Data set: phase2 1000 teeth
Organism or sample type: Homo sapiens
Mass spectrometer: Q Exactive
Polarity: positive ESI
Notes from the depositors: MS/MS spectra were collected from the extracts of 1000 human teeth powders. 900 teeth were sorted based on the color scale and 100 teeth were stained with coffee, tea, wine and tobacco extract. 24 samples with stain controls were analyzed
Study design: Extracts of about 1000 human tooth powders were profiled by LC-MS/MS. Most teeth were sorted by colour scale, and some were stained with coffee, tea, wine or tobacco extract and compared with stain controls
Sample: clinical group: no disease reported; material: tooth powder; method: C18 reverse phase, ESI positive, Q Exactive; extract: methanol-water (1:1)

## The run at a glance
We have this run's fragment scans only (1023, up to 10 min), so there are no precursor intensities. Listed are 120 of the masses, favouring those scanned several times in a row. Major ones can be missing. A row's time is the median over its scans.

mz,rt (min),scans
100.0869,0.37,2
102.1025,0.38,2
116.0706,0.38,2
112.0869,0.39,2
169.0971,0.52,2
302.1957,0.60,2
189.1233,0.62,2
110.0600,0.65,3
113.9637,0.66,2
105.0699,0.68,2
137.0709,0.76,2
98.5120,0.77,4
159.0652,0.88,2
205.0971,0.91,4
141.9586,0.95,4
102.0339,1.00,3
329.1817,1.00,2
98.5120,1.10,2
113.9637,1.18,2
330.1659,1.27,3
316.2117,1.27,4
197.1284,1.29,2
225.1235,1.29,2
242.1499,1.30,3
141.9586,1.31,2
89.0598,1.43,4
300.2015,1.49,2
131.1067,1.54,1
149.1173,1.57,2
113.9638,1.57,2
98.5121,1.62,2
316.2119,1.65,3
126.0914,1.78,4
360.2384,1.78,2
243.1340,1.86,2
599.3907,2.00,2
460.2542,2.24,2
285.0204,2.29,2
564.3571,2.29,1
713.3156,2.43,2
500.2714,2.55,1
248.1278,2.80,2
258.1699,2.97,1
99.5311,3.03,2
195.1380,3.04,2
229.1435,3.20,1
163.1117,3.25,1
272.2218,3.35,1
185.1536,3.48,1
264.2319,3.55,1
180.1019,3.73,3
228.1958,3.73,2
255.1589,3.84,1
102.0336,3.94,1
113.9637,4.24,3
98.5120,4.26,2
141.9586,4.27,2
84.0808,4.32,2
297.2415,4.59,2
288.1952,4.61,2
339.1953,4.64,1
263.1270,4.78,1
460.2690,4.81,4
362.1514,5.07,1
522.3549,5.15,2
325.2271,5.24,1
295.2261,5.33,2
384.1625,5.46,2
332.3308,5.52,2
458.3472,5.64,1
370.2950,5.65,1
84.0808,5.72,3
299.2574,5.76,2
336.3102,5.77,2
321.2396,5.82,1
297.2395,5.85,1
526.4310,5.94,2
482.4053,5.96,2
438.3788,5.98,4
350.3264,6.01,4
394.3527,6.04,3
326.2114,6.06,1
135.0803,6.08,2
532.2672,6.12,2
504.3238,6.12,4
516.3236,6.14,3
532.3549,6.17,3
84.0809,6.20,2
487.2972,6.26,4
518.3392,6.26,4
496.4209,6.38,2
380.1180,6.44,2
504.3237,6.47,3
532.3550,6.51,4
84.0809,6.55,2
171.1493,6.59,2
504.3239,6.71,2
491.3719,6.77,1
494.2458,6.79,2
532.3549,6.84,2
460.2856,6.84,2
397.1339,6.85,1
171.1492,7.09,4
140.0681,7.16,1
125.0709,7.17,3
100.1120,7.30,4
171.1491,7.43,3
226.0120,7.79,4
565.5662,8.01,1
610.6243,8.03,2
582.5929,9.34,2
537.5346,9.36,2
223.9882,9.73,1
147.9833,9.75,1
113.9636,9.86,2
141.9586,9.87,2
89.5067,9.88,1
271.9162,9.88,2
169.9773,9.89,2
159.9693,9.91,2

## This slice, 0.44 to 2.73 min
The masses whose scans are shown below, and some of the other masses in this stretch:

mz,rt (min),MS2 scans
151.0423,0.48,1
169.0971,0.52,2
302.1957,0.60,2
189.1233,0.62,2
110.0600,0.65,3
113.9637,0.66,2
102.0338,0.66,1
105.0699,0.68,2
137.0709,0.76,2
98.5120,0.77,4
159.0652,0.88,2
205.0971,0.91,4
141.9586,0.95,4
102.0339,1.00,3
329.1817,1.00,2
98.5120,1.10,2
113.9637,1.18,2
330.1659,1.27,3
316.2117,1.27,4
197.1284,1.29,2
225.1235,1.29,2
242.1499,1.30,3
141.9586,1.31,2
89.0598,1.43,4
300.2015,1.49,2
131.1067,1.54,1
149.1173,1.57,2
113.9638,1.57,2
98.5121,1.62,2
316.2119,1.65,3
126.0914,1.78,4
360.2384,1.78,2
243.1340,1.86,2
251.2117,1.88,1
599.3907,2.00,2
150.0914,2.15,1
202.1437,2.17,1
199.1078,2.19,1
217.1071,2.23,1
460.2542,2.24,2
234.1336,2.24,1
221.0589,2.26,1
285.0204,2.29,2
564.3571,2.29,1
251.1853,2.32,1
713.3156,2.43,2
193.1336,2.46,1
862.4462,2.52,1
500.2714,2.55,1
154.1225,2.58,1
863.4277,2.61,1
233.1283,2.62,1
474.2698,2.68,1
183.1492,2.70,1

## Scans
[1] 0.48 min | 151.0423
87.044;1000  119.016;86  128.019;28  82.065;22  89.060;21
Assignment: Ion C5H11O3S+, likely [M+H]+ of C5H10O3S; structure open.
Peak formulas, by exact mass:
87.044 C4H7O2+ (loss of CH4OS)
119.016 C4H7O2S+ (loss of CH4O)

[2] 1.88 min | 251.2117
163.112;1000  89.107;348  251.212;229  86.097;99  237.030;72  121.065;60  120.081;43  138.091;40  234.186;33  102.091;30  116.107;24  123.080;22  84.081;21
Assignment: Ion C15H27N2O+, likely [M+H]+ of C15H26N2O; structure open.
Peak formulas, by exact mass:
86.097 C5H12N+
89.107 C4H13N2+
120.081 C8H10N+
121.065 C8H9O+
163.112 C11H15O+ (loss of C4H12N2)
251.212 C15H27N2O+ (precursor)

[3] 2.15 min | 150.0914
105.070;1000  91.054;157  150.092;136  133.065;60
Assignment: The ion is C9H12NO+. Class: Benzene and substituted derivatives.
Peak formulas, by exact mass:
91.054 C7H7+ (loss of C2H5NO)
105.070 C8H9+ (loss of CH3NO)
133.065 C9H9O+ (loss of NH3)
150.092 C9H12NO+ (precursor)

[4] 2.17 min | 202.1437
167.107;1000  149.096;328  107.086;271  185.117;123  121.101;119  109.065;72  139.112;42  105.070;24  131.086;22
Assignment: Ion C10H20NO3+, likely [M+NH4]+ of C10H16O3; structure open. Class: Lactones.
Peak formulas, by exact mass:
107.086 C8H11+
109.065 C7H9O+
121.101 C9H13+
139.112 C9H15O+ (loss of CH5NO2)
149.096 C10H13O+ (loss of 2 H2O + NH3)
167.107 C10H15O2+ (loss of H2O + NH3)
185.117 C10H17O3+ (loss of NH3)
Ranked candidates for C10H16O3 [M+NH4]+:
CC(=O)CCCCC1CCC(=O)O1 (in silico), p=0.17
CC(=O)CCC1CC(=O)OC1(C)C, p=0.03
6,6-dimethyl-5-(2-oxopropyl)oxan-2-one, CC(=O)CC1CCC(=O)OC1(C)C, p=0.03
none of these, p=0.77

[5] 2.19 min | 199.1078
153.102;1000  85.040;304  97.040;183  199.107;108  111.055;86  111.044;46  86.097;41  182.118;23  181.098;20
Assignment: Ion C9H15N2O3+, likely [M+H]+ of C9H14N2O3; structure open. Class: Carboxylic acids and derivatives.
Peak formulas, by exact mass:
85.040 C3H5N2O+
86.097 C5H12N+
97.040 C4H5N2O+
111.044 C6H7O2+ (loss of C3H8N2O)
111.055 C5H7N2O+ (loss of C4H8O2)
153.102 C8H13N2O+ (loss of CH2O2)
199.107 C9H15N2O3+ (precursor)
Ranked candidates for C9H14N2O3 [M+H]+:
2-[(2-isocyanoacetyl)amino]-4-methylpentanoic acid, [C-]#[N+]CC(=O)NC(CC(C)C)C(=O)O, p=0.25
4-methyl-2-(2-oxo-1H-imidazol-3-yl)pentanoic acid, CC(C)CC(C(=O)O)n1cc[nH]c1=O, p=0.07
none of these, p=0.68

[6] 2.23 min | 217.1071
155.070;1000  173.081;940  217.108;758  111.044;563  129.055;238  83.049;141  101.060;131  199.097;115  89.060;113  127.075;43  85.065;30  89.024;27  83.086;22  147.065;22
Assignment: The ion is C10H17O5+.
Peak formulas, by exact mass:
83.049 C5H7O+
89.060 C4H9O2+
101.060 C5H9O2+
111.044 C6H7O2+
127.075 C7H11O2+ (loss of C3H6O3)
129.055 C6H9O3+ (loss of C4H8O2)
155.070 C8H11O3+ (loss of C2H6O2)
173.081 C8H13O4+ (loss of C2H4O)
199.097 C10H15O4+ (loss of H2O)
217.108 C10H17O5+ (precursor)

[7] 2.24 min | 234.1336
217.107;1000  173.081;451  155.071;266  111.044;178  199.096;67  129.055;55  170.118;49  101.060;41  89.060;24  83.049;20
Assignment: The ion is C10H20NO5+.
Peak formulas, by exact mass:
101.060 C5H9O2+
111.044 C6H7O2+
129.055 C6H9O3+
155.071 C8H11O3+
170.118 C9H16NO2+ (loss of CH2O2 + H2O)
173.081 C8H13O4+ (loss of C2H7NO)
199.096 C10H15O4+ (loss of H2O + NH3)
217.107 C10H17O5+ (loss of NH3)

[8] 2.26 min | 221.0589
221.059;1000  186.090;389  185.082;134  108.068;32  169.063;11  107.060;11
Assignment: Ion C10H10ClN4+, likely [M+H]+ of C10H9ClN4; structure open.
Peak formulas, by exact mass:
185.082 C10H9N4+ (loss of HCl)
186.090 C10H10N4+•
221.059 C10H10ClN4+ (precursor)
Ranked candidates for C10H9ClN4 [M+H]+:
4-N-(6-chloropyridazin-3-yl)benzene-1,4-diamine, Nc1ccc(Nc2ccc(Cl)nn2)cc1, p=0.23
4-N-(5-chloropyrimidin-2-yl)benzene-1,4-diamine, Nc1ccc(Nc2ncc(Cl)cn2)cc1, p=0.04
Nc1ccc(Nc2nccc(Cl)n2)cc1 (in silico), p=0.03
none of these, p=0.70

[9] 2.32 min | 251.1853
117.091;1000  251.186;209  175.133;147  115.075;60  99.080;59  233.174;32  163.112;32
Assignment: Ion C12H27O5+, likely [M+H]+ of C12H26O5; structure open. Class: Organooxygen compounds.
Peak formulas, by exact mass:
99.080 C6H11O+
115.075 C6H11O2+
117.091 C6H13O2+
175.133 C9H19O3+ (loss of C3H8O2)
251.186 C12H27O5+ (precursor)
Ranked candidates for C12H26O5 [M+H]+:
CC(O)COCC(C)OC(C)COCC(C)O, p=0.29
Tetrapropylene glycol, CC(O)COC(C)COC(C)COC(C)CO, p=0.18
CC(O)COC(C)COCC(C)OCC(C)O, p=0.17
1-[2-[2-(2-hydroxypropoxy)propoxy]propoxy]propan-2-ol, CC(O)COCC(C)OCC(C)OCC(C)O, p=0.09
3-[3-[3-(3-hydroxypropoxy)propoxy]propoxy]propan-1-ol, OCCCOCCCOCCCOCCCO, p=0.09
none of these, p=0.18

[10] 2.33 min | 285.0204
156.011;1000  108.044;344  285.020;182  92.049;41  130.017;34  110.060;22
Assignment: [M+H]+, C10H9ClN4O2S, Nc1ccc(S(=O)(=O)Nc2ccc(Cl)nn2)cc1, Sulfachloropyridazine [level 2]. Belongs to Benzenoids / Benzene and substituted derivatives.
Peak formulas, by exact mass:
92.049 C6H6N+ (*c1ccc(N)cc1)
108.044 C6H6NO+
110.060 C6H8NO+
130.017 C4H5ClN3+ (*Nc1ccc(Cl)nn1)
156.011 C6H6NO2S+ (*S(=O)(=O)c1ccc(N)cc1)
285.020 C10H10ClN4O2S+ (precursor)

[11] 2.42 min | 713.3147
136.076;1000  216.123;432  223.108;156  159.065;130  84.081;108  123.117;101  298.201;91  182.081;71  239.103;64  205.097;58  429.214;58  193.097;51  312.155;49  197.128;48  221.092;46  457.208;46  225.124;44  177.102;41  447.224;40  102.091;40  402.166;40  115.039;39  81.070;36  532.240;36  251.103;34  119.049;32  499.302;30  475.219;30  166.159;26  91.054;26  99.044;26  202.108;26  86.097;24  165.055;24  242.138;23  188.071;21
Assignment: Ion C34H45N6O11+, likely [M+H]+ of C34H44N6O11; structure open. Class: Polypeptides.
Peak formulas, by exact mass:
84.081 C5H10N+
123.117 C9H15+
136.076 C8H10NO+
159.065 C7H11O4+
177.102 C10H13N2O+
182.081 C9H12NO3+
193.097 C10H13N2O2+
197.128 C10H17N2O2+
205.097 C11H13N2O2+
216.123 C10H18NO4+
221.092 C11H13N2O3+
223.108 C11H15N2O3+
225.124 C11H17N2O3+
239.103 C11H15N2O4+
298.201 C16H28NO4+
312.155 C14H22N3O5+
Ranked candidates for C34H44N6O11 [M+H]+:
CC(C)CC(NC(=O)C1CCC(=O)N1)C(=O)NC(CO)C(=O)NC(Cc1ccc(O)cc1)C(=O)NCC(=O)NC(Cc1ccc(O)cc1)C(=O)O (in silico), p=0.14
CCC(C)C(NC(=O)C1CCC(=O)N1)C(=O)NC(CO)C(=O)NC(Cc1ccc(O)cc1)C(=O)NCC(=O)NC(Cc1ccc(O)cc1)C(=O)O (in silico), p=0.04
none of these, p=0.82

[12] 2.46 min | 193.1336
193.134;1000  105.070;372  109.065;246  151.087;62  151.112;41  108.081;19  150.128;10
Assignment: Ion C11H17N2O+, likely [M+H]+ of C11H16N2O; structure open.
Peak formulas, by exact mass:
105.070 C8H9+ (loss of C3H8N2O)
108.081 C7H10N+ (loss of C4H7NO)
109.065 C7H9O+ (loss of C4H8N2)
151.087 C8H11N2O+ (loss of C3H6)
151.112 C10H15O+ (loss of CH2N2)
193.134 C11H17N2O+ (precursor)

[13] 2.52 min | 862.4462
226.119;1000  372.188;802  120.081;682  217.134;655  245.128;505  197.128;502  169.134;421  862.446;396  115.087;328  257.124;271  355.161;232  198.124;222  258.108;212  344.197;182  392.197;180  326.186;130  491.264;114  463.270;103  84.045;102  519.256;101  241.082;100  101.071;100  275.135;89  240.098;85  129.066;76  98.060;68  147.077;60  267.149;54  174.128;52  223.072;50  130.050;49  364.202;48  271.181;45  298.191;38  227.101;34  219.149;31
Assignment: Ion C43H60N9O10+, likely [M+H]+ of C43H59N9O10; structure open.
Peak formulas, by exact mass:
84.045 C4H6NO+
98.060 C5H8NO+
101.071 C4H9N2O+
115.087 C5H11N2O+
120.081 C8H10N+
129.066 C5H9N2O2+
130.050 C5H8NO3+
147.077 C5H11N2O3+
169.134 C9H17N2O+
174.128 C12H16N+
197.128 C10H17N2O2+
198.124 C9H16N3O2+
217.134 C13H17N2O+
223.072 C10H11N2O4+
226.119 C10H16N3O3+
240.098 C10H14N3O4+
241.082 C10H13N2O5+
245.128 C14H17N2O2+
257.124 C10H17N4O4+
258.108 C10H16N3O5+
267.149 C17H19N2O+
271.181 C17H23N2O+
275.135 C10H19N4O5+
326.186 C19H24N3O2+
344.197 C19H26N3O3+
364.202 C22H26N3O2+
392.197 C23H26N3O3+
519.256 C24H35N6O7+
862.446 C43H60N9O10+ (precursor)
Ranked candidates for C43H59N9O10 [M+H]+:
CC(C)C(N)C(=O)N1CCCC1C(=O)NC(Cc1ccccc1)C(=O)NC(Cc1ccccc1)C(=O)N1CCCC1C(=O)NC(CCC(N)=O)C(=O)NC(CCC(N)=O)C(=O)O (in silico), p=0.21
none of these, p=0.79

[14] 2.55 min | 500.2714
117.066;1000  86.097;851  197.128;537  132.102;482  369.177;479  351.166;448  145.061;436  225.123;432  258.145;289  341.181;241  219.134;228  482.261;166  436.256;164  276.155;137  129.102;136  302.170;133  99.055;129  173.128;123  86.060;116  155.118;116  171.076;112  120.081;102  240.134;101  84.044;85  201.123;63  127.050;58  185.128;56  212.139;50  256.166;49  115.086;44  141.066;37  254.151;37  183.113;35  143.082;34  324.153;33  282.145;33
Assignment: Ion C22H38N5O8+, likely [M+H]+ of C22H37N5O8; structure open. Class: Polypeptides.
Peak formulas, by exact mass:
84.044 C4H6NO+
86.060 C4H8NO+
86.097 C5H12N+
99.055 C4H7N2O+
115.086 C5H11N2O+
117.066 C4H9N2O2+
120.081 C8H10N+
127.050 C5H7N2O2+
129.102 C6H13N2O+
132.102 C6H14NO2+
145.061 C5H9N2O3+
155.118 C8H15N2O+
171.076 C7H11N2O3+
173.128 C8H17N2O2+
197.128 C10H17N2O2+
201.123 C9H17N2O3+
212.139 C10H18N3O2+
219.134 C9H19N2O4+
225.123 C11H17N2O3+
240.134 C11H18N3O3+
256.166 C12H22N3O3+
258.145 C11H20N3O4+
276.155 C11H22N3O5+
302.170 C13H24N3O5+
341.181 C15H25N4O5+
351.166 C16H23N4O5+
369.177 C16H25N4O6+
436.256 C21H34N5O5+ (loss of CH2O2 + H2O)
482.261 C22H36N5O7+ (loss of H2O)

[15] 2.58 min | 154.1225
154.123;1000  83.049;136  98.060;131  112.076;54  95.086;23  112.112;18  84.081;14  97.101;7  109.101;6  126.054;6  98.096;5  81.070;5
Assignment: The ion is C9H16NO+.
Peak formulas, by exact mass:
83.049 C5H7O+ (loss of C4H9N)
84.081 C5H10N+ (loss of C4H6O)
95.086 C7H11+ (loss of C2H5NO)
97.101 C7H13+ (loss of C2H3NO)
98.060 C5H8NO+ (loss of C4H8)
109.101 C8H13+ (loss of CH3NO)
112.076 C6H10NO+ (loss of C3H6)
112.112 C7H14N+ (loss of C2H2O)
154.123 C9H16NO+ (precursor)

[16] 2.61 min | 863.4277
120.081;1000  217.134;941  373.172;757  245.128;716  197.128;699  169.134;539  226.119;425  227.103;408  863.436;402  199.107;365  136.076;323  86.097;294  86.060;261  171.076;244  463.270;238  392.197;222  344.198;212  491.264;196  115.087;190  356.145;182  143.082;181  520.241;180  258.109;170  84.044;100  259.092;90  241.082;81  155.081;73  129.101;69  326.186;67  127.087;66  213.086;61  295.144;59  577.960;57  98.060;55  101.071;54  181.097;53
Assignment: Ion C43H59N8O11+, likely [M+H]+ of C43H58N8O11; structure open. Class: Peptidomimetics.
Peak formulas, by exact mass:
84.044 C4H6NO+
86.060 C4H8NO+
86.097 C5H12N+
98.060 C5H8NO+
101.071 C4H9N2O+
115.087 C5H11N2O+
120.081 C8H10N+
127.087 C6H11N2O+
136.076 C8H10NO+
143.082 C6H11N2O2+
155.081 C7H11N2O2+
169.134 C9H17N2O+
171.076 C7H11N2O3+
181.097 C9H13N2O2+
197.128 C10H17N2O2+
199.107 C9H15N2O3+
217.134 C13H17N2O+
226.119 C10H16N3O3+
227.103 C10H15N2O4+
241.082 C10H13N2O5+
245.128 C14H17N2O2+
258.109 C10H16N3O5+
259.092 C10H15N2O6+
295.144 C18H19N2O2+
326.186 C19H24N3O2+
344.198 C19H26N3O3+
356.145 C15H22N3O7+
520.241 C24H34N5O8+
863.436 C43H59N8O11+ (precursor)

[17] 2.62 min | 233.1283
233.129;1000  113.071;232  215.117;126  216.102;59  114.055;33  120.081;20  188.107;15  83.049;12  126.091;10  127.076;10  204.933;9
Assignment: The ion is C13H17N2O2+.
Peak formulas, by exact mass:
83.049 C5H7O+
113.071 C5H9N2O+
114.055 C5H8NO2+
120.081 C8H10N+
126.091 C7H12NO+
127.076 C7H11O2+
188.107 C12H14NO+ (loss of CH3NO)
216.102 C13H14NO2+ (loss of NH3)
233.129 C13H17N2O2+ (precursor)

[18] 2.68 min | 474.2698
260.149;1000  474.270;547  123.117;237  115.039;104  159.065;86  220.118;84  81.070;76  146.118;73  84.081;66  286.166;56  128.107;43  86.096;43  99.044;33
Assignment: Ion C23H40NO9+, likely [M+H]+ of C23H39NO9; structure open. Class: Carboxylic acids and derivatives.
Peak formulas, by exact mass:
81.070 C6H9+
84.081 C5H10N+
86.096 C5H12N+
115.039 C5H7O3+
123.117 C9H15+
128.107 C7H14NO+
146.118 C7H16NO2+
159.065 C7H11O4+
220.118 C9H18NO5+
260.149 C12H22NO5+
286.166 C14H24NO5+
474.270 C23H40NO9+ (precursor)
Ranked candidates for C23H39NO9 [M+H]+:
COC(=O)CCC(=O)OCCOCCN1C(C)(C)CC(OC(=O)CCC(=O)OC)CC1(C)C (in silico), p=0.22
none of these, p=0.78

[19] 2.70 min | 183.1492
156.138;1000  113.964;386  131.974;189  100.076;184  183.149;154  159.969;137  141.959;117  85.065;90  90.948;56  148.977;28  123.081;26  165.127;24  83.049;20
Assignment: Ion C10H19N2O+, likely [M+H]+ of C10H18N2O; structure open.
Peak formulas, by exact mass:
85.065 C5H9O+ (loss of C5H10N2)
100.076 C5H10NO+ (loss of C5H9N)
156.138 C9H18NO+ (loss of HCN)
183.149 C10H19N2O+ (precursor)

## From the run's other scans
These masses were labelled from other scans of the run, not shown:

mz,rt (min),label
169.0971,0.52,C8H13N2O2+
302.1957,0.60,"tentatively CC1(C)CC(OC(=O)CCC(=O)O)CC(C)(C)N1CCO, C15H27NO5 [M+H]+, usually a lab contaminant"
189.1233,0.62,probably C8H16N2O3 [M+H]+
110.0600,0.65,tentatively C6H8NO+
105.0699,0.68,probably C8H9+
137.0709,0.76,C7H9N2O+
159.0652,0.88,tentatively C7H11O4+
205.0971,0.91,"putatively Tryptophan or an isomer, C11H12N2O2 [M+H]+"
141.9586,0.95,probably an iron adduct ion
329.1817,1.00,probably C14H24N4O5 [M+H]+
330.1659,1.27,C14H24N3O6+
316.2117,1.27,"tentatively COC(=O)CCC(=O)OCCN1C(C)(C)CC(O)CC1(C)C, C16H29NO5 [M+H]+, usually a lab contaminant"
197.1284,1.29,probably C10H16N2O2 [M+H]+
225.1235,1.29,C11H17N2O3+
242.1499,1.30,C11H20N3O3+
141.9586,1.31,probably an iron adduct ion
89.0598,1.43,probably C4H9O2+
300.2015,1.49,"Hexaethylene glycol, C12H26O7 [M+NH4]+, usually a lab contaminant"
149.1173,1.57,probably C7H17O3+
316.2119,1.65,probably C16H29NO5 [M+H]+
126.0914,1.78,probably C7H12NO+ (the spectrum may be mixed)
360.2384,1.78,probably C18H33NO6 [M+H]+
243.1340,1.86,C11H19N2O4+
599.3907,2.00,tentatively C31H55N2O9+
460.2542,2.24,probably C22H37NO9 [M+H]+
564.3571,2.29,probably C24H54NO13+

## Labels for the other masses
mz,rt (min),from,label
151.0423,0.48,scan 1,probably C5H10O3S [M+H]+
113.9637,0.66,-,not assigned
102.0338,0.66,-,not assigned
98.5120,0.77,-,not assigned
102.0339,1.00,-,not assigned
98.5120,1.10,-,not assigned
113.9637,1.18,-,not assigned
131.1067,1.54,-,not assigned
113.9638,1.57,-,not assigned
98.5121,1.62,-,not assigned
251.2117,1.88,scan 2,probably C15H26N2O [M+H]+
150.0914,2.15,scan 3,C9H12NO+
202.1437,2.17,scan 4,probably C10H16O3 [M+NH4]+
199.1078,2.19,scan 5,probably C9H14N2O3 [M+H]+
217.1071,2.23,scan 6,C10H17O5+
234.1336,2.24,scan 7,C10H20NO5+
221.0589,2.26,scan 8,probably C10H9ClN4 [M+H]+
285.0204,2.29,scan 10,"putatively Sulfachloropyridazine, C10H9ClN4O2S [M+H]+, often an added standard"
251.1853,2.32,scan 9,probably C12H26O5 [M+H]+
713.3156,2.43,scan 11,probably C34H44N6O11 [M+H]+
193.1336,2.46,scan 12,probably C11H16N2O [M+H]+
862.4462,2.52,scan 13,probably C43H59N9O10 [M+H]+
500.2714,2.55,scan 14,probably C22H37N5O8 [M+H]+
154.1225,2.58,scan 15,C9H16NO+
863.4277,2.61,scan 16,probably C43H58N8O11 [M+H]+
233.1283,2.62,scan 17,C13H17N2O2+
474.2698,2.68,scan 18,probably C23H39NO9 [M+H]+
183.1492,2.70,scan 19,probably C10H18N2O [M+H]+